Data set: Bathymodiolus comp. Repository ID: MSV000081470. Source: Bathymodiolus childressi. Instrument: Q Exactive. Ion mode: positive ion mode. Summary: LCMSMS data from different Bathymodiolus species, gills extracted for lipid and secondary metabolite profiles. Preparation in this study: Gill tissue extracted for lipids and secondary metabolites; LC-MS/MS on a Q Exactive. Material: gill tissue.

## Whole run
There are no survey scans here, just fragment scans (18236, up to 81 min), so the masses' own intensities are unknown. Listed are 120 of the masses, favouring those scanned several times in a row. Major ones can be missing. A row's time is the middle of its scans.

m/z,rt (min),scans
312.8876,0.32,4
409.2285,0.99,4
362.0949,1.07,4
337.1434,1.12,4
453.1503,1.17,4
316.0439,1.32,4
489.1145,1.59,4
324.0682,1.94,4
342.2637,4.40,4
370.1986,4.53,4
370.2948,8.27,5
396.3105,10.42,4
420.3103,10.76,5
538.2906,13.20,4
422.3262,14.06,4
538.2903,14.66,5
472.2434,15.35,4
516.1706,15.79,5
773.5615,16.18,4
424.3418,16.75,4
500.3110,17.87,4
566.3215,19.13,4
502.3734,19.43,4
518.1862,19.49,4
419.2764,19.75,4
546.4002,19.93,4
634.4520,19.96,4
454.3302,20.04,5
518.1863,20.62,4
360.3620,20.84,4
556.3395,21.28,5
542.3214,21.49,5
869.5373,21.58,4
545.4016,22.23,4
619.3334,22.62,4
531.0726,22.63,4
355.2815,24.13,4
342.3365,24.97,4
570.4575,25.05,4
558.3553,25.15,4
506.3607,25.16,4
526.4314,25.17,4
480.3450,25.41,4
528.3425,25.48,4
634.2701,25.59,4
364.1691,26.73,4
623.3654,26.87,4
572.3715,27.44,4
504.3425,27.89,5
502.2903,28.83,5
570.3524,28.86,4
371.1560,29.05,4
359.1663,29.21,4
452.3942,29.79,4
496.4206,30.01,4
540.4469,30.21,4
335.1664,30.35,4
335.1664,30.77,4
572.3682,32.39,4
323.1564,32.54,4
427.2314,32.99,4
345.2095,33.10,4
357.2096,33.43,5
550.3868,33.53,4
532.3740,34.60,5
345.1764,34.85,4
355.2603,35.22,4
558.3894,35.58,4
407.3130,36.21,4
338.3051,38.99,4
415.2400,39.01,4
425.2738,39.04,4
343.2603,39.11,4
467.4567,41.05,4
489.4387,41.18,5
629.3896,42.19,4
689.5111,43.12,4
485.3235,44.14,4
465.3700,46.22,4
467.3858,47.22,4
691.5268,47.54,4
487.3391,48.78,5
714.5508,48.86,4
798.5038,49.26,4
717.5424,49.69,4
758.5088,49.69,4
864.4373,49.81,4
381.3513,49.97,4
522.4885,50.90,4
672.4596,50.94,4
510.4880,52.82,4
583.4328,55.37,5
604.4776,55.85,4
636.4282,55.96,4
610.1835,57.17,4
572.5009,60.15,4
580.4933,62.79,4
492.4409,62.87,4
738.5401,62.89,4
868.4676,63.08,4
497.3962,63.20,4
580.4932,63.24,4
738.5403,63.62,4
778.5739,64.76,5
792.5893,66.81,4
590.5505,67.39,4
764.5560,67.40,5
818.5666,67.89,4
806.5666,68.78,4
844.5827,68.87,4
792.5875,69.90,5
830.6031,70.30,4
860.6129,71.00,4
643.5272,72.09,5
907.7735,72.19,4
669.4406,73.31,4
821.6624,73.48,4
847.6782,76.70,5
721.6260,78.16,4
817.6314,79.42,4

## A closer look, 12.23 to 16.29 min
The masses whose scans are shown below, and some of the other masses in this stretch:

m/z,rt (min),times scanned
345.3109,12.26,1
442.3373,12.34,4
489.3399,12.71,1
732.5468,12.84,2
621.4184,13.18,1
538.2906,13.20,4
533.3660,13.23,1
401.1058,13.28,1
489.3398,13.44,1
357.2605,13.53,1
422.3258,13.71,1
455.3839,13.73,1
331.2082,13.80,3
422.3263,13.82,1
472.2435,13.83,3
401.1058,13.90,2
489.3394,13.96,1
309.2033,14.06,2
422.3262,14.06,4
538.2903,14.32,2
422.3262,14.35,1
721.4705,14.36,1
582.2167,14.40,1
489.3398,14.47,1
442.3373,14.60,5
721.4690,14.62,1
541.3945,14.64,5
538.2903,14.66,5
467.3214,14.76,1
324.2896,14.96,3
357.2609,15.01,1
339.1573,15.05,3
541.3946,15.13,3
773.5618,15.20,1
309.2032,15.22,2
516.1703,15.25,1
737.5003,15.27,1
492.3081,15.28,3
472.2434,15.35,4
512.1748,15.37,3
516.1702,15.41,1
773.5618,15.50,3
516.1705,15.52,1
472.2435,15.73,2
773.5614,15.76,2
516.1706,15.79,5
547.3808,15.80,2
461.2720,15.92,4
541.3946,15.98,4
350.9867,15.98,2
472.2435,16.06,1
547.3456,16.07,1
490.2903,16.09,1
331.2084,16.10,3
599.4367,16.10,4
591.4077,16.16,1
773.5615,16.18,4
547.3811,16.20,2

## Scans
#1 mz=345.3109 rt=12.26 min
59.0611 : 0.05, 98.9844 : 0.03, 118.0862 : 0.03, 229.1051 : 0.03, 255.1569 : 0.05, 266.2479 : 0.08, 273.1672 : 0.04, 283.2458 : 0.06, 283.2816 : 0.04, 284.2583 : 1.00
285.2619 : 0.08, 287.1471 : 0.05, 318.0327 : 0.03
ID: By mass alone: 59.0611 C2H7N2+. Ranked ion formulas (unconfirmed): C19H41N2O3+, score 0.43. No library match.

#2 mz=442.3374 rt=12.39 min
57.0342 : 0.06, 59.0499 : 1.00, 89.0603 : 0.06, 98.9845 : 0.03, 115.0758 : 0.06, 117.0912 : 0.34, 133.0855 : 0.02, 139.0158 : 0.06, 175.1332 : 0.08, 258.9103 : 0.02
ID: Likely PPG (7), CC(O)COC(C)COC(C)COC(C)COC(C)COC(C)COC(C)CO (C21H44O8, [M+NH4]+). Estimated probability 0.83. Class: Organooxygen compounds.
Structure candidates for C21H44O8 [M+NH4]+, most likely first: 83% PPG (7), CC(O)COC(C)COC(C)COC(C)COC(C)COC(C)COC(C)CO; 3% CC(O)COCC(C)OCC(C)OCC(C)OCC(C)OCC(C)OCC(C)O; 14% something else
Fragment ions: 57.0342 = C3H5O+; 59.0499 = C3H7O+; 89.0603 = C4H9O2+; 115.0758 = C6H11O2+; 117.0912 = C6H13O2+; 175.1332 = C9H19O3+

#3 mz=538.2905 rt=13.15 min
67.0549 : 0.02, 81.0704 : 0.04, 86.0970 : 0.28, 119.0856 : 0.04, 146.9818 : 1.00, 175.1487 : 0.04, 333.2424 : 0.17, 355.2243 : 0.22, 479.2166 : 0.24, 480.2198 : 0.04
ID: C26H46NNaO7P+; most likely C26H46NO7P as [M+Na]+. No structure assigned. Estimated probability 0.94. Class: Glycerophospholipids.
Fragment ions: 86.0970 = C5H12N+; 146.9818 = C2H5NaO4P+; 175.1487 = C13H19+; 333.2424 = C21H33O3+

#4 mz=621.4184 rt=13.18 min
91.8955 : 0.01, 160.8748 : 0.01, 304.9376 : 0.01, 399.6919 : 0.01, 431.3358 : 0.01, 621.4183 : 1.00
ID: The ion is C30H62NaO11+. This ion alone may not settle the call.

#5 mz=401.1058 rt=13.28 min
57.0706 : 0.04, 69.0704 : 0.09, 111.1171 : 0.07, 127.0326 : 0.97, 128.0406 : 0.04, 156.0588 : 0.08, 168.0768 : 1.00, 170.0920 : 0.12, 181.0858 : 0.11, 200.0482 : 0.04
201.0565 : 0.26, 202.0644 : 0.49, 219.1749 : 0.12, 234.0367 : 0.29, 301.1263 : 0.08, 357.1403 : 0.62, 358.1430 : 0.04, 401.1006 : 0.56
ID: Best ion formula, uncertain: C14H21N6O4S2+. Estimated probability 0.54.
Structure candidates for C14H20N6O4S2 [M+H]+, most likely first: 45% ovothiol A disulfide, Cn1cnc(SSc2ncn(C)c2CC(N)C(=O)O)c1CC(N)C(=O)O; 55% something else
Fragment ions: 69.0704 = C5H9+; 111.1171 = C8H15+; 127.0326 = C5H7N2S+; 156.0588 = C6H10N3S+; 168.0768 = C7H10N3O2+; 170.0920 = C7H12N3O2+; 181.0858 = C10H13O3+; 202.0644 = C7H12N3O2S+; 234.0367 = C7H12N3O2S2+; 301.1263 = C11H21N6S2+ (C3O4 lost)

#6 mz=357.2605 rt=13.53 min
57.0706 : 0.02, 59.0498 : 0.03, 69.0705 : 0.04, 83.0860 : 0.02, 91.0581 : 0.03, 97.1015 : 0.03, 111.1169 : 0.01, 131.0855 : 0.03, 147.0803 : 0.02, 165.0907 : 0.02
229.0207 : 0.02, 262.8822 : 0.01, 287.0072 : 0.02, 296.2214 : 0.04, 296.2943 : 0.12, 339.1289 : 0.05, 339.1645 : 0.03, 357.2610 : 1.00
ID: By mass alone: 131.0855 C10H11+, 111.1169 C8H15+, 97.1015 C7H13+, 83.0860 C6H11+, 69.0705 C5H9+, 59.0498 C3H7O+, 57.0706 C4H9+. Formula: undetermined. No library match.

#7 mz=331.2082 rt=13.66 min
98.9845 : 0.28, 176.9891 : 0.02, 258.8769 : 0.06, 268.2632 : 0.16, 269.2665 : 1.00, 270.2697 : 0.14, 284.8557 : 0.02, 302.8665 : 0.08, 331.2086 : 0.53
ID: Best ion formula, uncertain: C15H32NaO6+. This ion alone may not settle the call. Some main peaks are unassigned, so the spectrum may be mixed.

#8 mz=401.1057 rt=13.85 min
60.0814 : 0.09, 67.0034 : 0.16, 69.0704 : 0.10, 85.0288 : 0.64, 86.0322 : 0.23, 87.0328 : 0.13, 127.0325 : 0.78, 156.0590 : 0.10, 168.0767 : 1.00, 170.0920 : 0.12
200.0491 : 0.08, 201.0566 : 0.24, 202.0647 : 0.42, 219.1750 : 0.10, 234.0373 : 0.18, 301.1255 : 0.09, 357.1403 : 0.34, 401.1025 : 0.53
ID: Best ion formula, uncertain: C14H21N6O4S2+. Estimated probability 0.54.
Structure candidates for C14H20N6O4S2 [M+H]+, most likely first: 45% ovothiol A disulfide, Cn1cnc(SSc2ncn(C)c2CC(N)C(=O)O)c1CC(N)C(=O)O; 55% something else
Fragment ions: 60.0814 = C3H10N+; 69.0704 = C5H9+; 85.0288 = C4H5O2+; 127.0325 = C5H7N2S+; 156.0590 = C6H10N3S+; 168.0767 = C7H10N3O2+; 170.0920 = C7H12N3O2+; 200.0491 = C7H10N3O2S+; 202.0647 = C7H12N3O2S+; 234.0373 = C7H12N3O2S2+; 401.1025 = C14H21N6O4S2+ (precursor)

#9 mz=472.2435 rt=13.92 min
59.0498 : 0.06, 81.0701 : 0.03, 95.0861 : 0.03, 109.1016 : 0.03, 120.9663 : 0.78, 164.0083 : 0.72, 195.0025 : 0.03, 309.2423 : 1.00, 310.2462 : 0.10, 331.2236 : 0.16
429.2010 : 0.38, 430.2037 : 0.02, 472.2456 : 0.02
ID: Likely the lipid LPE 16:2 (C21H40NO7P, [M+Na]+). Estimated probability 0.82.
Fragment ions: 59.0498 = C3H7O+; 164.0083 = C2H8NNaO4P+; 309.2423 = C19H33O3+; 472.2456 = C21H40NNaO7P+ (precursor)

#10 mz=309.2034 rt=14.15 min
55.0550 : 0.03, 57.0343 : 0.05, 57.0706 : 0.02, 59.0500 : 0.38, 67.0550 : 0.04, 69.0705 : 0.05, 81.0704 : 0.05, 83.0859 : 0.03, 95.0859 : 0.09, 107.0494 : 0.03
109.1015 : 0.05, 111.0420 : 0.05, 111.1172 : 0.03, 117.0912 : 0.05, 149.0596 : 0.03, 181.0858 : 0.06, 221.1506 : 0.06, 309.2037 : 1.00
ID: C16H30NaO4+; most likely C16H30O4 as [M+Na]+. No structure assigned. Estimated probability 0.81.
Structure candidates for C16H30O4 [M+Na]+, most likely first: 15% 3-butanoyloxydodecanoic acid, CCCCCCCCCC(CC(=O)O)OC(=O)CCC; 3% CCCCCCCCCCC(OC(=O)CCC)C(=O)O (in silico); 82% something else
Fragment ions: 55.0550 = C4H7+; 57.0343 = C3H5O+; 57.0706 = C4H9+; 59.0500 = C3H7O+; 67.0550 = C5H7+; 69.0705 = C5H9+; 81.0704 = C6H9+; 83.0859 = C6H11+; 95.0859 = C7H11+; 107.0494 = C7H7O+; 109.1015 = C8H13+; 111.0420 = C4H8NaO2+; 111.1172 = C8H15+; 117.0912 = C6H13O2+; 309.2037 = C16H30NaO4+ (precursor)

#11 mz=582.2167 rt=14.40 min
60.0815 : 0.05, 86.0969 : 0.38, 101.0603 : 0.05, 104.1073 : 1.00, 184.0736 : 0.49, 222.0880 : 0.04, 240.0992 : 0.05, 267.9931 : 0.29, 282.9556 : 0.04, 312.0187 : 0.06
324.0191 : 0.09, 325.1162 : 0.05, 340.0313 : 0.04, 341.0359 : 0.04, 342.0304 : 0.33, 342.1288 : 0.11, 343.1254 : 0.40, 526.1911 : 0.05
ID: By mass alone: 104.1073 C5H14NO+, 101.0603 C5H9O2+, 86.0969 C5H12N+. Formula: undetermined. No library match.

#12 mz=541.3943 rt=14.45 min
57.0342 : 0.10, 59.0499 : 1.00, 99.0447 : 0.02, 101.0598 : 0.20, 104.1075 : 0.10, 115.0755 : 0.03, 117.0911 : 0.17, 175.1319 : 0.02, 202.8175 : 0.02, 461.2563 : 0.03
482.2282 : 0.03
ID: Likely PPG (9), CC(O)COC(C)COC(C)COC(C)COC(C)COC(C)COC(C)COC(C)COC(C)CO (C27H56O10, [M+H]+). Estimated probability 0.71.
Structure candidates for C27H56O10 [M+H]+, most likely first: 71% PPG (9), CC(O)COC(C)COC(C)COC(C)COC(C)COC(C)COC(C)COC(C)COC(C)CO; 29% something else
Fragment ions: 57.0342 = C3H5O+; 59.0499 = C3H7O+; 101.0598 = C5H9O2+; 117.0911 = C6H13O2+

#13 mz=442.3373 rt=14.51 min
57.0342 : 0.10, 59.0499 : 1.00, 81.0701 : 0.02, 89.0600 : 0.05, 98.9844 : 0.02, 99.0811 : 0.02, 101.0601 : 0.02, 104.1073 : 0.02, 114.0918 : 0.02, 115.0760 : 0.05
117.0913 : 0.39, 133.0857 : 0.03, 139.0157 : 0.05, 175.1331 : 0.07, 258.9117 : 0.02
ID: Likely PPG (7), CC(O)COC(C)COC(C)COC(C)COC(C)COC(C)COC(C)CO (C21H44O8, [M+NH4]+). Estimated probability 0.83. Class: Organooxygen compounds.
Structure candidates for C21H44O8 [M+NH4]+, most likely first: 83% PPG (7), CC(O)COC(C)COC(C)COC(C)COC(C)COC(C)COC(C)CO; 3% CC(O)COCC(C)OCC(C)OCC(C)OCC(C)OCC(C)OCC(C)O; 14% something else
Fragment ions: 57.0342 = C3H5O+; 59.0499 = C3H7O+; 89.0600 = C4H9O2+; 115.0760 = C6H11O2+; 117.0913 = C6H13O2+; 175.1331 = C9H19O3+

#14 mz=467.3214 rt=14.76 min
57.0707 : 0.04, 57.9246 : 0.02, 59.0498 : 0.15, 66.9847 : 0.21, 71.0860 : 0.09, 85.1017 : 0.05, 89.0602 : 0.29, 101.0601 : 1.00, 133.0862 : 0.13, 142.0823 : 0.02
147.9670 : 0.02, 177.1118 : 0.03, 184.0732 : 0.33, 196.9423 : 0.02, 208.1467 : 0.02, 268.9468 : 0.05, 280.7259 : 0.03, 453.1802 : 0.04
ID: By mass alone: 133.0862 C6H13O3+, 101.0601 C5H9O2+, 89.0602 C4H9O2+, 71.0860 C5H11+, 59.0498 C3H7O+. Formula: undetermined. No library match.

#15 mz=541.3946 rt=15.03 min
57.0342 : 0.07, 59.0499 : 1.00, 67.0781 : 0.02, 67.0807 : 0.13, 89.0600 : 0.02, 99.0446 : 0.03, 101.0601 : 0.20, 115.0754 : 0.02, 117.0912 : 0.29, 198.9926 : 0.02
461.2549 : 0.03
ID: Likely PPG (9), CC(O)COC(C)COC(C)COC(C)COC(C)COC(C)COC(C)COC(C)COC(C)CO (C27H56O10, [M+H]+). Estimated probability 0.70. Class: Organooxygen compounds.
Structure candidates for C27H56O10 [M+H]+, most likely first: 70% PPG (9), CC(O)COC(C)COC(C)COC(C)COC(C)COC(C)COC(C)COC(C)COC(C)CO; 30% something else
Fragment ions: 57.0342 = C3H5O+; 59.0499 = C3H7O+; 101.0601 = C5H9O2+; 117.0912 = C6H13O2+

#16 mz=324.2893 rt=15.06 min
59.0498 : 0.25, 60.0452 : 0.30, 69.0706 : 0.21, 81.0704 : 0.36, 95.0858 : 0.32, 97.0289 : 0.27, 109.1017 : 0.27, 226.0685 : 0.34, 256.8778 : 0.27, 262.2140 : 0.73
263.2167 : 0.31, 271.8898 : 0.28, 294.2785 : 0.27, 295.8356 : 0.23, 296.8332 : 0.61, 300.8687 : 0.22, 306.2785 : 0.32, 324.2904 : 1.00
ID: Best ion formula, uncertain: C20H38NO2+.

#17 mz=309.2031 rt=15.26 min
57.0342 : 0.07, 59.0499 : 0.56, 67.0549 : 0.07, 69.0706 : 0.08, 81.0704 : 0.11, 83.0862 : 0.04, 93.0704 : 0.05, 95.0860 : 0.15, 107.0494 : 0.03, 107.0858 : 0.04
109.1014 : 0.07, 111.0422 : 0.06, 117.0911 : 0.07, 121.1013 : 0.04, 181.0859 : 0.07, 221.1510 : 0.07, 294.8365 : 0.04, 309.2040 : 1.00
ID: C16H30NaO4+; most likely C16H30O4 as [M+Na]+. No structure assigned. Estimated probability 0.81.
Structure candidates for C16H30O4 [M+Na]+, most likely first: 15% 3-butanoyloxydodecanoic acid, CCCCCCCCCC(CC(=O)O)OC(=O)CCC; 3% CCCCCCCCCCC(OC(=O)CCC)C(=O)O (in silico); 82% something else
Fragment ions: 57.0342 = C3H5O+; 59.0499 = C3H7O+; 67.0549 = C5H7+; 69.0706 = C5H9+; 81.0704 = C6H9+; 83.0862 = C6H11+; 93.0704 = C7H9+; 95.0860 = C7H11+; 107.0494 = C7H7O+; 107.0858 = C8H11+; 109.1014 = C8H13+; 111.0422 = C4H8NaO2+; 117.0911 = C6H13O2+; 121.1013 = C9H13+; 221.1510 = C12H22NaO2+ (C4H8O2 lost); 309.2040 = C16H30NaO4+ (precursor)

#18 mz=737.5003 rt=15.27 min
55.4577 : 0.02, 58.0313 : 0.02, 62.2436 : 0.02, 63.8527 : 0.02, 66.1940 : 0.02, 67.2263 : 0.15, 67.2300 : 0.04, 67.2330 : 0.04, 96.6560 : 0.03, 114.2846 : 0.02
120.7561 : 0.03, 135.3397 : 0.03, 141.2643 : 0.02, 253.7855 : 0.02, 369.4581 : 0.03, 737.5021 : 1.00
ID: Best ion formula, uncertain: C36H74NaO13+. This ion alone may not settle the call.

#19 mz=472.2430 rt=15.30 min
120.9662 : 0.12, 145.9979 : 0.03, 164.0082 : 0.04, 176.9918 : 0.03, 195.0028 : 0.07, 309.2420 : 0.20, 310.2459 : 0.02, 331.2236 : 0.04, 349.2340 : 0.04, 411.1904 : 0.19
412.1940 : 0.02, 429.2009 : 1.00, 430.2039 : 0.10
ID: The ion is C21H40NNaO7P+.

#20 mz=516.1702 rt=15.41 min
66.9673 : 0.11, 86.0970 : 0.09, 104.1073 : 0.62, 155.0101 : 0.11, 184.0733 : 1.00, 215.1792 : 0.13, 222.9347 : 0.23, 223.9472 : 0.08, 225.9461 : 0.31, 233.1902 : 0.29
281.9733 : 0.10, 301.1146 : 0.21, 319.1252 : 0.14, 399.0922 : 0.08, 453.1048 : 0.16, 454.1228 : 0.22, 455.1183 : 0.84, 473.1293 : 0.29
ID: By mass alone: 104.1073 C5H14NO+, 86.0970 C5H12N+. Formula: undetermined. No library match.

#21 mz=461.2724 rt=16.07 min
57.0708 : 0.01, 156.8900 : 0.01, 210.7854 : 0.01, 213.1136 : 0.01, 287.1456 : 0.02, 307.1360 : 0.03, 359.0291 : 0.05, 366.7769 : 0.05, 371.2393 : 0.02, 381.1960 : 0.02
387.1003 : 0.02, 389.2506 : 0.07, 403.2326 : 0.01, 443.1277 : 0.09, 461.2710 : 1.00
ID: Likely siloxane background ion. A better scan would help confirm this. Estimated probability 0.93.

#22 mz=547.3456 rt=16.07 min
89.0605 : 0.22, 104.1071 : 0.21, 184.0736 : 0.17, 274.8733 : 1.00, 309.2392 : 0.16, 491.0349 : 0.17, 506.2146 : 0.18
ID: Best ion formula, uncertain: C26H52NaO10+. This ion alone may not settle the call.

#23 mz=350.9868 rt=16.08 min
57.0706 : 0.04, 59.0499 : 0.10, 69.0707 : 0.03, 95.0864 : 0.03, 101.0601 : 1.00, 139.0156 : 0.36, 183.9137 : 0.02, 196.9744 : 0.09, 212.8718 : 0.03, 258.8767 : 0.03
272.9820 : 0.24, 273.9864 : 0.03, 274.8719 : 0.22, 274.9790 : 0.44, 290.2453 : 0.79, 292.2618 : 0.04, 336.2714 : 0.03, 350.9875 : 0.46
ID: Best ion formula, uncertain: C9H18Cl3NaO4P+. What was isolated is the M+2 isotope of that ion.

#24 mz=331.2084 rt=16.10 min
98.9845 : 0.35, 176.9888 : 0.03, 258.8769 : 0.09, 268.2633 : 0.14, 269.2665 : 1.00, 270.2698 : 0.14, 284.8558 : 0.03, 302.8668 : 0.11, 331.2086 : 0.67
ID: The ion is C15H32NaO6+. This ion alone may not settle the call. Some main peaks are unassigned, so the spectrum may be mixed.

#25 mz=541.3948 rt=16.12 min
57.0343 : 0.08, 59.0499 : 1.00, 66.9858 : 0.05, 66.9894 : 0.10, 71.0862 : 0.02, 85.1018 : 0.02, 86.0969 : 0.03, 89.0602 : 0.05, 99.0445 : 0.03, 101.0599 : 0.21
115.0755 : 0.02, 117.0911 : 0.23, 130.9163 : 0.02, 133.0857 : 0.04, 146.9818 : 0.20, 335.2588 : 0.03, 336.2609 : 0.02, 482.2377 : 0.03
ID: Likely PPG (9), CC(O)COC(C)COC(C)COC(C)COC(C)COC(C)COC(C)COC(C)COC(C)CO or a close isomer (C27H56O10, [M+H]+). Estimated probability 0.77. Class: Organooxygen compounds.
Structure candidates for C27H56O10 [M+H]+, most likely first: 44% PPG (9), CC(O)COC(C)COC(C)COC(C)COC(C)COC(C)COC(C)COC(C)COC(C)CO; 56% something else
Fragment ions: 57.0343 = C3H5O+; 59.0499 = C3H7O+; 89.0602 = C4H9O2+; 101.0599 = C5H9O2+; 117.0911 = C6H13O2+; 133.0857 = C6H13O3+

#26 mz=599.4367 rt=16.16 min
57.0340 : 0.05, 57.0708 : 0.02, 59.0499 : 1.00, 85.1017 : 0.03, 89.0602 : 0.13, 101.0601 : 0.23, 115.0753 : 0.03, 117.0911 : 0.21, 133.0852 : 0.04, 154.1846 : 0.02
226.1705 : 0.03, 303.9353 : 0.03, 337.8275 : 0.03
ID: [M+H]+ of C30H62O11; a weak lead is CC(O)COC(C)COC(C)COC(C)COC(C)COCC(C)OCC(C)OCC(C)OCC(C)OCC(C)O or something close to it. Estimated probability 0.52.
Fragment ions: 57.0340 = C3H5O+; 59.0499 = C3H7O+; 89.0602 = C4H9O2+; 101.0601 = C5H9O2+; 117.0911 = C6H13O2+

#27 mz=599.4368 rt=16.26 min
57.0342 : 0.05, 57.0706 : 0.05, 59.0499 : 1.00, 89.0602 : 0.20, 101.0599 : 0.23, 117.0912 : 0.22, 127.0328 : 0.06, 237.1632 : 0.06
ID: [M+H]+ of C30H62O11; a weak lead is CC(O)COC(C)COC(C)COC(C)COC(C)COCC(C)OCC(C)OCC(C)OCC(C)OCC(C)O or something close to it. Estimated probability 0.52. Class: Organooxygen compounds.
Fragment ions: 57.0342 = C3H5O+; 57.0706 = C4H9+; 59.0499 = C3H7O+; 89.0602 = C4H9O2+; 101.0599 = C5H9O2+; 117.0912 = C6H13O2+

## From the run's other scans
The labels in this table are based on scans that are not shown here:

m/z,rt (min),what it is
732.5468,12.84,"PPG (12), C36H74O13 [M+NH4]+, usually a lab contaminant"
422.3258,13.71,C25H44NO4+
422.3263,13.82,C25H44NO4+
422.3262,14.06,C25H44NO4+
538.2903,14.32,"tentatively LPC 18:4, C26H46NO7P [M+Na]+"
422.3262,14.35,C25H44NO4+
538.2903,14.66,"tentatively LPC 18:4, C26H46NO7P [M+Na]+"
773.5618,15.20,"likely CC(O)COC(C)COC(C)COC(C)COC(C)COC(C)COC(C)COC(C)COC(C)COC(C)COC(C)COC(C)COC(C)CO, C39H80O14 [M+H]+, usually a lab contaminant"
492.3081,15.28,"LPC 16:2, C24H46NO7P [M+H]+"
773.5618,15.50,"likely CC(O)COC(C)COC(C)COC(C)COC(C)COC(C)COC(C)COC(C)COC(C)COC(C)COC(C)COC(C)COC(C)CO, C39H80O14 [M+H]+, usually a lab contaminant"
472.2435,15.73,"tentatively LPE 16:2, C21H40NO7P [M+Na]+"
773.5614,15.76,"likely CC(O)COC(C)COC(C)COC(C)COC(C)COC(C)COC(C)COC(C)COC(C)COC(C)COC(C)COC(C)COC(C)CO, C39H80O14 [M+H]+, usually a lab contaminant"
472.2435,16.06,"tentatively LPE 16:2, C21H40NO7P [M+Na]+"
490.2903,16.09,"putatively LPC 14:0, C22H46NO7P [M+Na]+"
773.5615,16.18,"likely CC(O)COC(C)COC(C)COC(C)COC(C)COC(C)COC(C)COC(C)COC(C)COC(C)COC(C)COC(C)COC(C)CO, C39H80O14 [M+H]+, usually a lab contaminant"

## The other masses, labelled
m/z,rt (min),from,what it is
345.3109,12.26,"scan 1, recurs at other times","unknown (perhaps background, or a peak's tail)"
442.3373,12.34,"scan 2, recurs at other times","likely PPG (7), C21H44O8 [M+NH4]+, usually a lab contaminant (perhaps background, or a peak's tail)"
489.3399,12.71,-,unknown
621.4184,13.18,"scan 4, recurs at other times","probably C30H62NaO11+ (perhaps background, or a peak's tail)"
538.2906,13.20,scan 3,probably C26H46NO7P [M+Na]+
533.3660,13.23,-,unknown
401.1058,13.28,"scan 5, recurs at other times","tentatively C14H21N6O4S2+ (perhaps background, or a peak's tail)"
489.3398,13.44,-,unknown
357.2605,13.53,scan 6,unknown
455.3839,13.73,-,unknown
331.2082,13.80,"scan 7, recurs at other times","tentatively C15H32NaO6+ (the spectrum may be mixed) (perhaps background, or a peak's tail)"
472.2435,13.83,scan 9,"likely LPE 16:2, C21H40NO7P [M+Na]+"
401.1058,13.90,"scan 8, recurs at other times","tentatively C14H21N6O4S2+ (perhaps background, or a peak's tail)"
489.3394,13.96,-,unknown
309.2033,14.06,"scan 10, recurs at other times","probably C16H30O4 [M+Na]+ (perhaps background, or a peak's tail)"
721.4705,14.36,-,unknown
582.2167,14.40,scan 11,unknown
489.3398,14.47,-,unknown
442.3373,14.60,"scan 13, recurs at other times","likely PPG (7), C21H44O8 [M+NH4]+, usually a lab contaminant (perhaps background, or a peak's tail)"
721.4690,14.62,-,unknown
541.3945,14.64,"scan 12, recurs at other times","likely PPG (9), C27H56O10 [M+H]+, usually a lab contaminant (perhaps background, or a peak's tail)"
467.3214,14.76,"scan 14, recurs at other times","unknown (perhaps background, or a peak's tail)"
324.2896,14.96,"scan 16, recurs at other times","tentatively C20H38NO2+ (perhaps background, or a peak's tail)"
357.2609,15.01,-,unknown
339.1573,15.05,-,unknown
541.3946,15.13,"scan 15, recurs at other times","likely PPG (9), C27H56O10 [M+H]+, usually a lab contaminant (perhaps background, or a peak's tail)"
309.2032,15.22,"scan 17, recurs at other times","probably C16H30O4 [M+Na]+ (perhaps background, or a peak's tail)"
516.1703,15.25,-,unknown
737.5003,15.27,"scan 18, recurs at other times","tentatively C36H74NaO13+ (perhaps background, or a peak's tail)"
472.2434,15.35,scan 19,probably C21H40NNaO7P+
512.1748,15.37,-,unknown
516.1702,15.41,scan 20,unknown
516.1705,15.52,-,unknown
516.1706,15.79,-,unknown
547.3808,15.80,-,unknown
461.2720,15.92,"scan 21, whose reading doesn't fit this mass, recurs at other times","unknown (perhaps background, or a peak's tail)"
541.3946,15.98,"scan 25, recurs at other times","likely PPG (9) or an isomer, C27H56O10 [M+H]+, usually a lab contaminant (perhaps background, or a peak's tail)"
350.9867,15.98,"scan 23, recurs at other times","perhaps an isotope peak of C9H18Cl3NaO4P+ (perhaps background, or a peak's tail)"
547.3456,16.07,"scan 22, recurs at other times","tentatively C26H52NaO10+ (perhaps background, or a peak's tail)"
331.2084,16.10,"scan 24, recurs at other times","probably C15H32NaO6+ (the spectrum may be mixed) (perhaps background, or a peak's tail)"
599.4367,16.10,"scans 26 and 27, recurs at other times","tentatively CC(O)COC(C)COC(C)COC(C)COC(C)COCC(C)OCC(C)OCC(C)OCC(C)OCC(C)O or an isomer, C30H62O11 [M+H]+, usually a lab contaminant (perhaps background, or a peak's tail)"
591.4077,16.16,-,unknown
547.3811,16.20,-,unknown